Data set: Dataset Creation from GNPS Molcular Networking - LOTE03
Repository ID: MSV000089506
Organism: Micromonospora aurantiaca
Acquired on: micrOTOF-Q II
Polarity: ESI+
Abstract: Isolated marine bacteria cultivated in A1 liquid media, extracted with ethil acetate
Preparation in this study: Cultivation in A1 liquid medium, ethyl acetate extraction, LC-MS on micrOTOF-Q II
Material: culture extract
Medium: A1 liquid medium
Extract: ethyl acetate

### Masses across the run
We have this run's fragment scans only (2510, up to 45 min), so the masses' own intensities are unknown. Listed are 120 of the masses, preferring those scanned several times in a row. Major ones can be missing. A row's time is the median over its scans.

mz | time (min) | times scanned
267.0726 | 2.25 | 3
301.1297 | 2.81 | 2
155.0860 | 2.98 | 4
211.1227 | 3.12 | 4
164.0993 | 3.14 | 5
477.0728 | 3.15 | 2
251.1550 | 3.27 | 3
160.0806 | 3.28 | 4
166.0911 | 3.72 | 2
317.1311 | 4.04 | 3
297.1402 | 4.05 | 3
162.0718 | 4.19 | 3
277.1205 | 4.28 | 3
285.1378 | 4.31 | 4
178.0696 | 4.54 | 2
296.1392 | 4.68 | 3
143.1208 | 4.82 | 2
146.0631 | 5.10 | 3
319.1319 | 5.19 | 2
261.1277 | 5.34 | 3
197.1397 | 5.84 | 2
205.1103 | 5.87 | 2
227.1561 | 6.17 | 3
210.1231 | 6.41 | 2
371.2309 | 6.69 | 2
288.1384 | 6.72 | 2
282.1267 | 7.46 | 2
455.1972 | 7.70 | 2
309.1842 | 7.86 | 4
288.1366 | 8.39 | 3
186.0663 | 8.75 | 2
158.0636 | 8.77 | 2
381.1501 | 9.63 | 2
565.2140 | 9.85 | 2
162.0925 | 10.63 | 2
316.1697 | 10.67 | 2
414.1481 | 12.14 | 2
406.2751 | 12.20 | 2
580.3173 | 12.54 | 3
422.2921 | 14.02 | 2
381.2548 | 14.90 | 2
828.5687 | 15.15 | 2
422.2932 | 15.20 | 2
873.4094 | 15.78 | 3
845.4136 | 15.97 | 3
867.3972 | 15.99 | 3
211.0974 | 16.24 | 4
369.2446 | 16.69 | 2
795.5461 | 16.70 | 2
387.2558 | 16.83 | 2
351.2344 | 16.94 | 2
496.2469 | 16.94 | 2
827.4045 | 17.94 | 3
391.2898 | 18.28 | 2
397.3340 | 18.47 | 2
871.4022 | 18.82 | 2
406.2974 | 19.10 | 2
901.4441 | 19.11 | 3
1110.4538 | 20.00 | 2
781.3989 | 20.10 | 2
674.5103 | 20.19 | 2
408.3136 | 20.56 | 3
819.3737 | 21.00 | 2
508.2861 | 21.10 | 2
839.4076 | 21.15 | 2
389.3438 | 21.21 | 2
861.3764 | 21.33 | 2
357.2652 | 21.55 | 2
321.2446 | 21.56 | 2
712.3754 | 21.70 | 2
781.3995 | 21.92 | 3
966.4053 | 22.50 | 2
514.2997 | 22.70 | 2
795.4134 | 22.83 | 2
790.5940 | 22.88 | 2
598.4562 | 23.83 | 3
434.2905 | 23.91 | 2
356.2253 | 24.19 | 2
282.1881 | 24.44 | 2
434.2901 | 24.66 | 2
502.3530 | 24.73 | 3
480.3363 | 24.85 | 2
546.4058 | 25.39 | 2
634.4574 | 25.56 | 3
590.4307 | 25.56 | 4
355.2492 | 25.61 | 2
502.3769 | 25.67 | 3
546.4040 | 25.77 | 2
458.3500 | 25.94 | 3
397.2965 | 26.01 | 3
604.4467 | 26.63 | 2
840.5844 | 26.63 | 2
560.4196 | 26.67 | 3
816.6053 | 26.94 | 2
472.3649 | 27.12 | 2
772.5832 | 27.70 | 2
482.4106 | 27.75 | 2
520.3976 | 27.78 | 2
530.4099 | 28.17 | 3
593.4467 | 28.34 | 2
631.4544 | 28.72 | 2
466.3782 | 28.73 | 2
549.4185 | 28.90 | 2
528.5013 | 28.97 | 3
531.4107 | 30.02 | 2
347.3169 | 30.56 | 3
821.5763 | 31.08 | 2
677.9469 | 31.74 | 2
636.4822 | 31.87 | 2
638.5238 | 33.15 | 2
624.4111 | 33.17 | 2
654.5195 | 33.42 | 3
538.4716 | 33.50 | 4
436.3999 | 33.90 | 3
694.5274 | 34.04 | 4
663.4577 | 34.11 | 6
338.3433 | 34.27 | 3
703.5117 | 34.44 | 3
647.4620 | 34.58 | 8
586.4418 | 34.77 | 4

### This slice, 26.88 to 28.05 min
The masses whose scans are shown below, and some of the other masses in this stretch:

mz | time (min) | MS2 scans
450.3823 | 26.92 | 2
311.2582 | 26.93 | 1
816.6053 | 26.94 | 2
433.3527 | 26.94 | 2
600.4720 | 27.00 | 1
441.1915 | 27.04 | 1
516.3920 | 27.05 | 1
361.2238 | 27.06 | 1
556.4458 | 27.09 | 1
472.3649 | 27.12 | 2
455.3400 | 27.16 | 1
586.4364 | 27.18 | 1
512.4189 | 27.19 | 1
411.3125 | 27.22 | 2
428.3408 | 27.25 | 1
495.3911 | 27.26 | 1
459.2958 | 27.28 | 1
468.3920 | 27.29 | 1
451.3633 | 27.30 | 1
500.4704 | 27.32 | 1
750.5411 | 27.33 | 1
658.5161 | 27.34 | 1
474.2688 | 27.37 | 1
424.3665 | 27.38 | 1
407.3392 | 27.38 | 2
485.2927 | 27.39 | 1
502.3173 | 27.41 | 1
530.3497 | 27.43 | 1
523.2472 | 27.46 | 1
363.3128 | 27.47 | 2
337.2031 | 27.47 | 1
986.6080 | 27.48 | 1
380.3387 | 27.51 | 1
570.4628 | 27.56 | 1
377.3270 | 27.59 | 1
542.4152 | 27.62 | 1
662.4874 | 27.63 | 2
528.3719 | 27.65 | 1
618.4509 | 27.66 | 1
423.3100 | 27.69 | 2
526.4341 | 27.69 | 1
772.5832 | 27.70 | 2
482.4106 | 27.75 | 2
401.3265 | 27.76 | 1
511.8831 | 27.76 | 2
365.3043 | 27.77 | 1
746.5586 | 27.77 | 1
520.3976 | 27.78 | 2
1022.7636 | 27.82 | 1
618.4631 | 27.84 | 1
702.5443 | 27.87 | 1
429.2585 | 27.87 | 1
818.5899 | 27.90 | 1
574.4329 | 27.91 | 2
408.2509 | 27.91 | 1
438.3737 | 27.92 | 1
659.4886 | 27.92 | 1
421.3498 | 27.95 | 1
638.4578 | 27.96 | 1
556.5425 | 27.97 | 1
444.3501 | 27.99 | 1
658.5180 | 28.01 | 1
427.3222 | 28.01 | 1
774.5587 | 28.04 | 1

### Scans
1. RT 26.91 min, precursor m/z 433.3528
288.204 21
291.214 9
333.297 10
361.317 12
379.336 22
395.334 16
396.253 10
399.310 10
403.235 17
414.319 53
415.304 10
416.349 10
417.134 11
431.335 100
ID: Unassigned.

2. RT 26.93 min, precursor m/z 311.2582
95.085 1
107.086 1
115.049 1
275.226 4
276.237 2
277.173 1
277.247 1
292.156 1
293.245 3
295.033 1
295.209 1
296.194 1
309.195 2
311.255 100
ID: Neutral losses: H2O to 293.245.

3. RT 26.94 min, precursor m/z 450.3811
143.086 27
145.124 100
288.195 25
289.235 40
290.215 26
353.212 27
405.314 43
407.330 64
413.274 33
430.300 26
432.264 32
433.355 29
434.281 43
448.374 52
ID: Neutral losses: NH3 to 433.355. Small ions: 145.124 C8H17O2+.

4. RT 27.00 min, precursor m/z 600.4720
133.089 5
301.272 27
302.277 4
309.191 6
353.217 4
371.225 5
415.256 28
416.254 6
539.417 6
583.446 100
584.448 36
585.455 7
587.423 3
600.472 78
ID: [M+NH4]+ of C30H62O10; probably Polidocanol, CCCCCCCCCCCCOCCOCCOCCOCCOCCOCCOCCOCCOCCO or a near isomer. Likely class: Organooxygen compounds.
Peak formulas, by exact mass:
  301.272 C18H37O3+
  309.191 C14H29O7+
  371.225 C16H35O9+
  415.256 C18H39O10+
  416.254 C17H38NO10+
  539.417 C28H59O9+ (C2H7NO lost)
  583.446 C30H63O10+ (NH3 lost)
  600.472 precursor

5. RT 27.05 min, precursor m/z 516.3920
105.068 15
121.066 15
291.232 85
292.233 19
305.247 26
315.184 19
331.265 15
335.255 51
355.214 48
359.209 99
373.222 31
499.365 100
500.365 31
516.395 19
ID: Best ion formula, uncertain: C28H54NO7+.
Peak formulas, by exact mass:
  121.066 C8H9O+
  315.184 C16H27O6+
  359.209 C18H31O7+
  373.222 C19H33O7+
  499.365 C28H51O7+ (NH3 lost)
  500.365 C27H50NO7+ (CH4 lost)
  516.395 precursor

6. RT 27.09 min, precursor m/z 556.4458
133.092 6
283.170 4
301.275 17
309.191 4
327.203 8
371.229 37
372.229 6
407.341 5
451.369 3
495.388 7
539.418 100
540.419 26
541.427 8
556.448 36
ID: Tentatively Octaethylene glycol monododecyl ether, CCCCCCCCCCCCOCCOCCOCCOCCOCCOCCOCCOCCO or a related isomer (C28H58O9, [M+NH4]+). Likely class: Organooxygen compounds.
Peak formulas, by exact mass:
  301.275 C18H37O3+
  327.203 C14H31O8+
  371.229 C16H35O9+
  495.388 C26H55O8+ (C2H7NO lost)
  539.418 C28H59O9+ (NH3 lost)
  556.448 precursor

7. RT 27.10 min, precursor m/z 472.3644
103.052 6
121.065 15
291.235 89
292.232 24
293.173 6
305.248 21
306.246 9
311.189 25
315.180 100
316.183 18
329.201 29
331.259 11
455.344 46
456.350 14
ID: Likely formula C26H46O6 ([M+NH4]+, ion C26H50NO6+). Some main peaks are unassigned, so the spectrum may be mixed.

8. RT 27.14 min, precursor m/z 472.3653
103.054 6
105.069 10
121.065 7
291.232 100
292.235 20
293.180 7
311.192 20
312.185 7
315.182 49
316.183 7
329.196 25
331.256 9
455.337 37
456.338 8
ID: Likely formula C26H46O6 ([M+NH4]+, ion C26H50NO6+). Some main peaks are unassigned, so the spectrum may be mixed.

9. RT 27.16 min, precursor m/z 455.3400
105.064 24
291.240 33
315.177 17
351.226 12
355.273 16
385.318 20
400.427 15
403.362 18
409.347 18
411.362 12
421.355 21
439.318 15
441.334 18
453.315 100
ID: Elutes with scan 7, and the two masses fit one molecule, C26H46O6, as [M+NH4]+ there and [M+H]+ here. That would make the ion C26H47O6+.

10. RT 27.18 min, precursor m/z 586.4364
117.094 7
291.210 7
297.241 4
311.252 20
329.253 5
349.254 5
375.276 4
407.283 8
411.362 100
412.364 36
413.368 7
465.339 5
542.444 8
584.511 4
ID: Unknown.

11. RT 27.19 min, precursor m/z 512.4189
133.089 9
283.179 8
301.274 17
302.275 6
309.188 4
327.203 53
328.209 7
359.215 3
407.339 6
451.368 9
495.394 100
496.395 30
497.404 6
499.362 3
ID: Tentatively Dodecylheptaglycol, CCCCCCCCCCCCOCCOCCOCCOCCOCCOCCOCCO or a related isomer (C26H54O8, [M+NH4]+). Likely class: Organooxygen compounds.
Peak formulas, by exact mass:
  283.179 C12H27O7+
  327.203 C14H31O8+
  407.339 C22H47O6+
  451.368 C24H51O7+ (C2H7NO lost)
  495.394 C26H55O8+ (NH3 lost)

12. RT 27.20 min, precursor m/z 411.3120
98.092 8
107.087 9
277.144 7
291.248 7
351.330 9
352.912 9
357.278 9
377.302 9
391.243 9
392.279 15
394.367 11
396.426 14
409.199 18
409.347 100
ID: Best ion formula, uncertain: C24H43O5+. This ion alone may not settle the call.

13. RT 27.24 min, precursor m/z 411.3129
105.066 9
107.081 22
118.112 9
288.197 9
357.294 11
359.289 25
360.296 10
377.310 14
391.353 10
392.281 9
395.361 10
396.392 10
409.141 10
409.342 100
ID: Best ion formula, uncertain: C24H43O5+. This ion alone may not settle the call.

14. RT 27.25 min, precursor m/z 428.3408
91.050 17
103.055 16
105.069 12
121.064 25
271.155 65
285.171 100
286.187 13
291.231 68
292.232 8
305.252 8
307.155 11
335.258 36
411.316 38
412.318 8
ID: Likely formula C24H42O5 ([M+NH4]+, ion C24H46NO5+).
Peak formulas, by exact mass:
  103.055 C8H7+
  105.069 C8H9+
  121.064 C8H9O+
  271.155 C14H23O5+
  285.171 C15H25O5+
  335.258 C21H35O3+

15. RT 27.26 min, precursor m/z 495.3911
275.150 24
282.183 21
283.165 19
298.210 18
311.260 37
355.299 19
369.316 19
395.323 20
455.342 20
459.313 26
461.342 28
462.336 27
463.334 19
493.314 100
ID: Comes out with scan 11, and the two masses fit one molecule, C26H54O8, as [M+NH4]+ there and [M+H]+ here. The ion is then C26H55O8+.

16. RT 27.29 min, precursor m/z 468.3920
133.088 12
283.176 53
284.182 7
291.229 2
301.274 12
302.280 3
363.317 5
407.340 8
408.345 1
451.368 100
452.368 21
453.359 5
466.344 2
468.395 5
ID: Tentatively Hexaethylene glycol monododecyl ether, CCCCCCCCCCCCOCCOCCOCCOCCOCCOCCO or a related isomer (C24H50O7, [M+NH4]+). Likely class: Organooxygen compounds.
Peak formulas, by exact mass:
  283.176 C12H27O7+
  407.340 C22H47O6+ (C2H7NO lost)
  451.368 C24H51O7+ (NH3 lost)
  468.395 precursor

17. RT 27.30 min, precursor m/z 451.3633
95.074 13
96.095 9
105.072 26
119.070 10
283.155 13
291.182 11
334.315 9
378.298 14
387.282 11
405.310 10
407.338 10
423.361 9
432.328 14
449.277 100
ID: Elutes with scan 16, and together they fit one molecule, C24H50O7, as [M+NH4]+ there and [M+H]+ here. That would make the ion C24H51O7+.

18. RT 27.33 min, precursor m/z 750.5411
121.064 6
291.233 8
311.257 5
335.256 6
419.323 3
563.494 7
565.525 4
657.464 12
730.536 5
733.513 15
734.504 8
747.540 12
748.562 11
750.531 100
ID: Neutral losses: NH3 to 733.513, HF to 730.536.

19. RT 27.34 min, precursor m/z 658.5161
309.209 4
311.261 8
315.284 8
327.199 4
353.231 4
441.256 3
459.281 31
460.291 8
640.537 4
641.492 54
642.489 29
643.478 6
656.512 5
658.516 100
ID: Best ion formula, uncertain: C33H72NO11+. A better scan would help confirm this.

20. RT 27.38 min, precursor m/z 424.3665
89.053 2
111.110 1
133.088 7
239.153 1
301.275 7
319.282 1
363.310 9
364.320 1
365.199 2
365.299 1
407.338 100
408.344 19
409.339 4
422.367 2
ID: Tentatively Laureth-5, CCCCCCCCCCCCOCCOCCOCCOCCOCCO or a related isomer (C22H46O6, [M+NH4]+). Likely class: Organooxygen compounds.
Peak formulas, by exact mass:
  363.310 C20H43O5+ (C2H7NO lost)
  407.338 C22H47O6+ (NH3 lost)

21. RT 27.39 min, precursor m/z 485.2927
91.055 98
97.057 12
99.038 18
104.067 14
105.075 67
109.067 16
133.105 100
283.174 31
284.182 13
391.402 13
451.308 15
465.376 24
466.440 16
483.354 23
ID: Best ion formula, uncertain: C29H41O6+. Some main peaks are unassigned, so the spectrum may be mixed.

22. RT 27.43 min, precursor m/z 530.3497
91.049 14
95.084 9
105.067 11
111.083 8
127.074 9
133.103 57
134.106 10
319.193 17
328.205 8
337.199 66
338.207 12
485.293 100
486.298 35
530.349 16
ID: Neutral losses: C2H7N to 485.293.

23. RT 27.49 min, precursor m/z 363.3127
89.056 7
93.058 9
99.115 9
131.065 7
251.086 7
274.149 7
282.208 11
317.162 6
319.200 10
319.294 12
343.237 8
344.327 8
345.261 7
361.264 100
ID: Ion formula C20H43O5+; adduct and structure open. This ion alone may not settle the call. Some main peaks are unassigned, so the spectrum may be mixed.

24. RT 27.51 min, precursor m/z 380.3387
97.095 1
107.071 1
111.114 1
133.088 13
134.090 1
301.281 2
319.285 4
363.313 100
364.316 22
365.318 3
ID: [M+NH4]+ of C20H42O5; probably 3,6,9,12-Tetraoxatetracosan-1-ol, CCCCCCCCCCCCOCCOCCOCCOCCO or a near isomer. Likely class: Organooxygen compounds.
Peak formulas, by exact mass:
  319.285 C18H39O4+ (C2H7NO lost)
  363.313 C20H43O5+ (NH3 lost)

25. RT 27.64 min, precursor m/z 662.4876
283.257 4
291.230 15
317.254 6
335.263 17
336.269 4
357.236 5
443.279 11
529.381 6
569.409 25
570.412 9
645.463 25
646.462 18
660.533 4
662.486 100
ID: Best ion formula, uncertain: C35H68NO10+.
Peak formulas, by exact mass:
  291.230 C19H31O2+
  569.409 C32H57O8+
  645.463 C35H65O10+ (NH3 lost)
  662.486 precursor

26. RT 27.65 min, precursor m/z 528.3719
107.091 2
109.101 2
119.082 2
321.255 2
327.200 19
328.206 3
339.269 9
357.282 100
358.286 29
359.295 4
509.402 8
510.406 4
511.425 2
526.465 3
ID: Best ion formula, uncertain: C32H50NO5+.
Peak formulas, by exact mass:
  327.200 C21H27O3+
  339.269 C24H35O+
  357.282 C24H37O2+

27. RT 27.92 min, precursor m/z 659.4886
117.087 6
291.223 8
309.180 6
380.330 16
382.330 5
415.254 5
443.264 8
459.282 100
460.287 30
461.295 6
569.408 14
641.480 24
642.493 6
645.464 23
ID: Best ion formula, uncertain: C35H67N2O9+. This ion alone may not settle the call.
Peak formulas, by exact mass:
  309.180 C16H25N2O4+
  382.330 C23H44NO3+
  443.264 C23H39O8+
  569.408 C32H57O8+ (C3H10N2O lost)
  641.480 C35H65N2O8+ (H2O lost)
  645.464 C34H65N2O9+ (CH2 lost)

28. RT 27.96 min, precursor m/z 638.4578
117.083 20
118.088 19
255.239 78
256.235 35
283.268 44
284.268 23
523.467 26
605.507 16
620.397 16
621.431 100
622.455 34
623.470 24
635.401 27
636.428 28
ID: Neutral losses: NH3 to 621.431. Small ions: 118.088 C5H12NO2+.

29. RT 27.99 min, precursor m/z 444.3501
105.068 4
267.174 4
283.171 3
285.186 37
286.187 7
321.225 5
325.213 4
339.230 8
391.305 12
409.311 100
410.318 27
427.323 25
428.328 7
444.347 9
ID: Ion formula C28H46NO3+; adduct and structure open. Likely class: Steroids and steroid derivatives.
Peak formulas, by exact mass:
  285.186 C19H25O2+
  391.305 C28H39O+ (2 H2O + NH3 lost)
  409.311 C28H41O2+ (H2O + NH3 lost)
  427.323 C28H43O3+ (NH3 lost)
  444.347 precursor

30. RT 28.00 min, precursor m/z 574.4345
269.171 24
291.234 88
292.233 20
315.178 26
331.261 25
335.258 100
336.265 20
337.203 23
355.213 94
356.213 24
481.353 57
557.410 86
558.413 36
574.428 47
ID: Best ion formula, uncertain: C31H60NO8+.

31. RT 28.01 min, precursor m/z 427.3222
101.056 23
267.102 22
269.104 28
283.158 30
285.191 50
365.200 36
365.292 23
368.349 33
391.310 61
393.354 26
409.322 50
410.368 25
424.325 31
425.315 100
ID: Best ion formula, uncertain: C28H43O3+. This ion alone may not settle the call. Some main peaks are unassigned, so the spectrum may be mixed.

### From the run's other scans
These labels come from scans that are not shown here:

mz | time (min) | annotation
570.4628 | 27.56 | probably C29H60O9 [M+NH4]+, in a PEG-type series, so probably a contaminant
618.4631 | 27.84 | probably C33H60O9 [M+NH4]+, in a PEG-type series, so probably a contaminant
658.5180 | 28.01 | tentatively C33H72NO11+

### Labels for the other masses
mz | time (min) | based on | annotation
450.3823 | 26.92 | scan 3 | no label
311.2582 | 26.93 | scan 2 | no label
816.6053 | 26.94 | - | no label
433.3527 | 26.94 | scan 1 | no label
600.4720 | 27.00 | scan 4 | likely Polidocanol or an isomer, C30H62O10 [M+NH4]+, usually a lab contaminant
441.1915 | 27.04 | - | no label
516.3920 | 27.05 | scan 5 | tentatively C28H54NO7+, in a PEG-type series, so probably a contaminant
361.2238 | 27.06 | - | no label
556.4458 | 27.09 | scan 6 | tentatively Octaethylene glycol monododecyl ether or an isomer, C28H58O9 [M+NH4]+, usually a lab contaminant
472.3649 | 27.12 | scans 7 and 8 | probably C26H46O6 [M+NH4]+ (the spectrum may be mixed), in a PEG-type series, so probably a contaminant
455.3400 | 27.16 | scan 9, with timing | probably [M+H]+ of the molecule that gives 472.3649 (C26H46O6), in a PEG-type series, so probably a contaminant
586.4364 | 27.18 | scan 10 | no label
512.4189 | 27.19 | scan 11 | tentatively Dodecylheptaglycol or an isomer, C26H54O8 [M+NH4]+, usually a lab contaminant
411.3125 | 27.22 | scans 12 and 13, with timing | probably [M+H]+ of the molecule that gives 428.3408 (C24H42O5), in a PEG-type series, so probably a contaminant
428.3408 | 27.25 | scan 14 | probably C24H42O5 [M+NH4]+, in a PEG-type series, so probably a contaminant
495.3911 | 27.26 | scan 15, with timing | probably [M+H]+ of the molecule that gives 512.4189 (tentatively Dodecylheptaglycol or an isomer), usually a lab contaminant
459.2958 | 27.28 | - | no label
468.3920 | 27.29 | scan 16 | tentatively Hexaethylene glycol monododecyl ether or an isomer, C24H50O7 [M+NH4]+, usually a lab contaminant
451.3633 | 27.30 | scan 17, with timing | probably [M+H]+ of the molecule that gives 468.3920 (tentatively Hexaethylene glycol monododecyl ether or an isomer), usually a lab contaminant
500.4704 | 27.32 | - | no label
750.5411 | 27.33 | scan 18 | no label
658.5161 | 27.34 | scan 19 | tentatively C33H72NO11+
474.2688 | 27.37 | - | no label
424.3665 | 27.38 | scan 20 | tentatively Laureth-5 or an isomer, C22H46O6 [M+NH4]+, usually a lab contaminant
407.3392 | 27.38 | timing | probably [M+H]+ of the molecule that gives 424.3665 (tentatively Laureth-5 or an isomer), usually a lab contaminant
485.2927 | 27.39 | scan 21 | tentatively C29H41O6+ (the spectrum may be mixed)
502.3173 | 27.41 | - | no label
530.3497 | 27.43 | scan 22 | no label
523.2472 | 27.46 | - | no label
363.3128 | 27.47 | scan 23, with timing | probably [M+H]+ of the molecule that gives 380.3387 (likely 3,6,9,12-Tetraoxatetracosan-1-ol or an isomer), usually a lab contaminant
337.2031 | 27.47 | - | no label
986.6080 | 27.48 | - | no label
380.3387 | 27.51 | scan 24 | likely 3,6,9,12-Tetraoxatetracosan-1-ol or an isomer, C20H42O5 [M+NH4]+, usually a lab contaminant
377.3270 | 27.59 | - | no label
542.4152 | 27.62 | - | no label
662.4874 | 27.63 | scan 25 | tentatively C35H68NO10+, in a PEG-type series, so probably a contaminant
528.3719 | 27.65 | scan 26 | tentatively C32H50NO5+
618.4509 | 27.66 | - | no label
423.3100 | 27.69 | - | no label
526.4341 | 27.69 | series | probably an ethoxylated polymer, in a series with steps of C2H4O
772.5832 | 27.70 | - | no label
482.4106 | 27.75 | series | probably an ethoxylated polymer, in a series with steps of C2H4O
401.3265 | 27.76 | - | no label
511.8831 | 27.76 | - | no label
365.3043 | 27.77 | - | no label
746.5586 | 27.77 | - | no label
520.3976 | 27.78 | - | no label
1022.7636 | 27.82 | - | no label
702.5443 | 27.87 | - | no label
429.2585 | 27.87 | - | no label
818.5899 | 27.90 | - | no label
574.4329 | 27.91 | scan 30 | tentatively C31H60NO8+, in a PEG-type series, so probably a contaminant
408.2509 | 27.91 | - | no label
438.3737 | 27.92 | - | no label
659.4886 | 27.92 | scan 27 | tentatively C35H67N2O9+
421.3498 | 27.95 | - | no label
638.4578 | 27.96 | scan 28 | no label
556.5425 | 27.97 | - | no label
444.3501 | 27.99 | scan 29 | C28H46NO3+
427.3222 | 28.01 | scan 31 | tentatively C28H43O3+ (the spectrum may be mixed)
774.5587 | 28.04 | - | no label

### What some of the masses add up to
- At 27.12 min, 2 masses probably come from one molecule, C26H46O6, in a PEG-type series, so probably a contaminant: 472.3649 [M+NH4]+ and 455.3400 [M+H]+.
- At 27.19 min, 2 masses probably come from one molecule, tentatively Dodecylheptaglycol or an isomer (C26H54O8), usually a lab contaminant: 512.4189 [M+NH4]+ and 495.3911 [M+H]+.
- At 27.25 min, 2 masses probably come from one molecule, C24H42O5, in a PEG-type series, so probably a contaminant: 428.3408 [M+NH4]+ and 411.3125 [M+H]+.
- At 27.29 min, 2 masses probably come from one molecule, tentatively Hexaethylene glycol monododecyl ether or an isomer (C24H50O7), usually a lab contaminant: 468.3920 [M+NH4]+ and 451.3633 [M+H]+.
- At 27.38 min, 2 masses probably come from one molecule, tentatively Laureth-5 or an isomer (C22H46O6), usually a lab contaminant: 424.3665 [M+NH4]+ and 407.3392 [M+H]+.
- At 27.51 min, 2 masses probably come from one molecule, likely 3,6,9,12-Tetraoxatetracosan-1-ol or an isomer (C20H42O5), usually a lab contaminant: 380.3387 [M+NH4]+ and 363.3128 [M+H]+.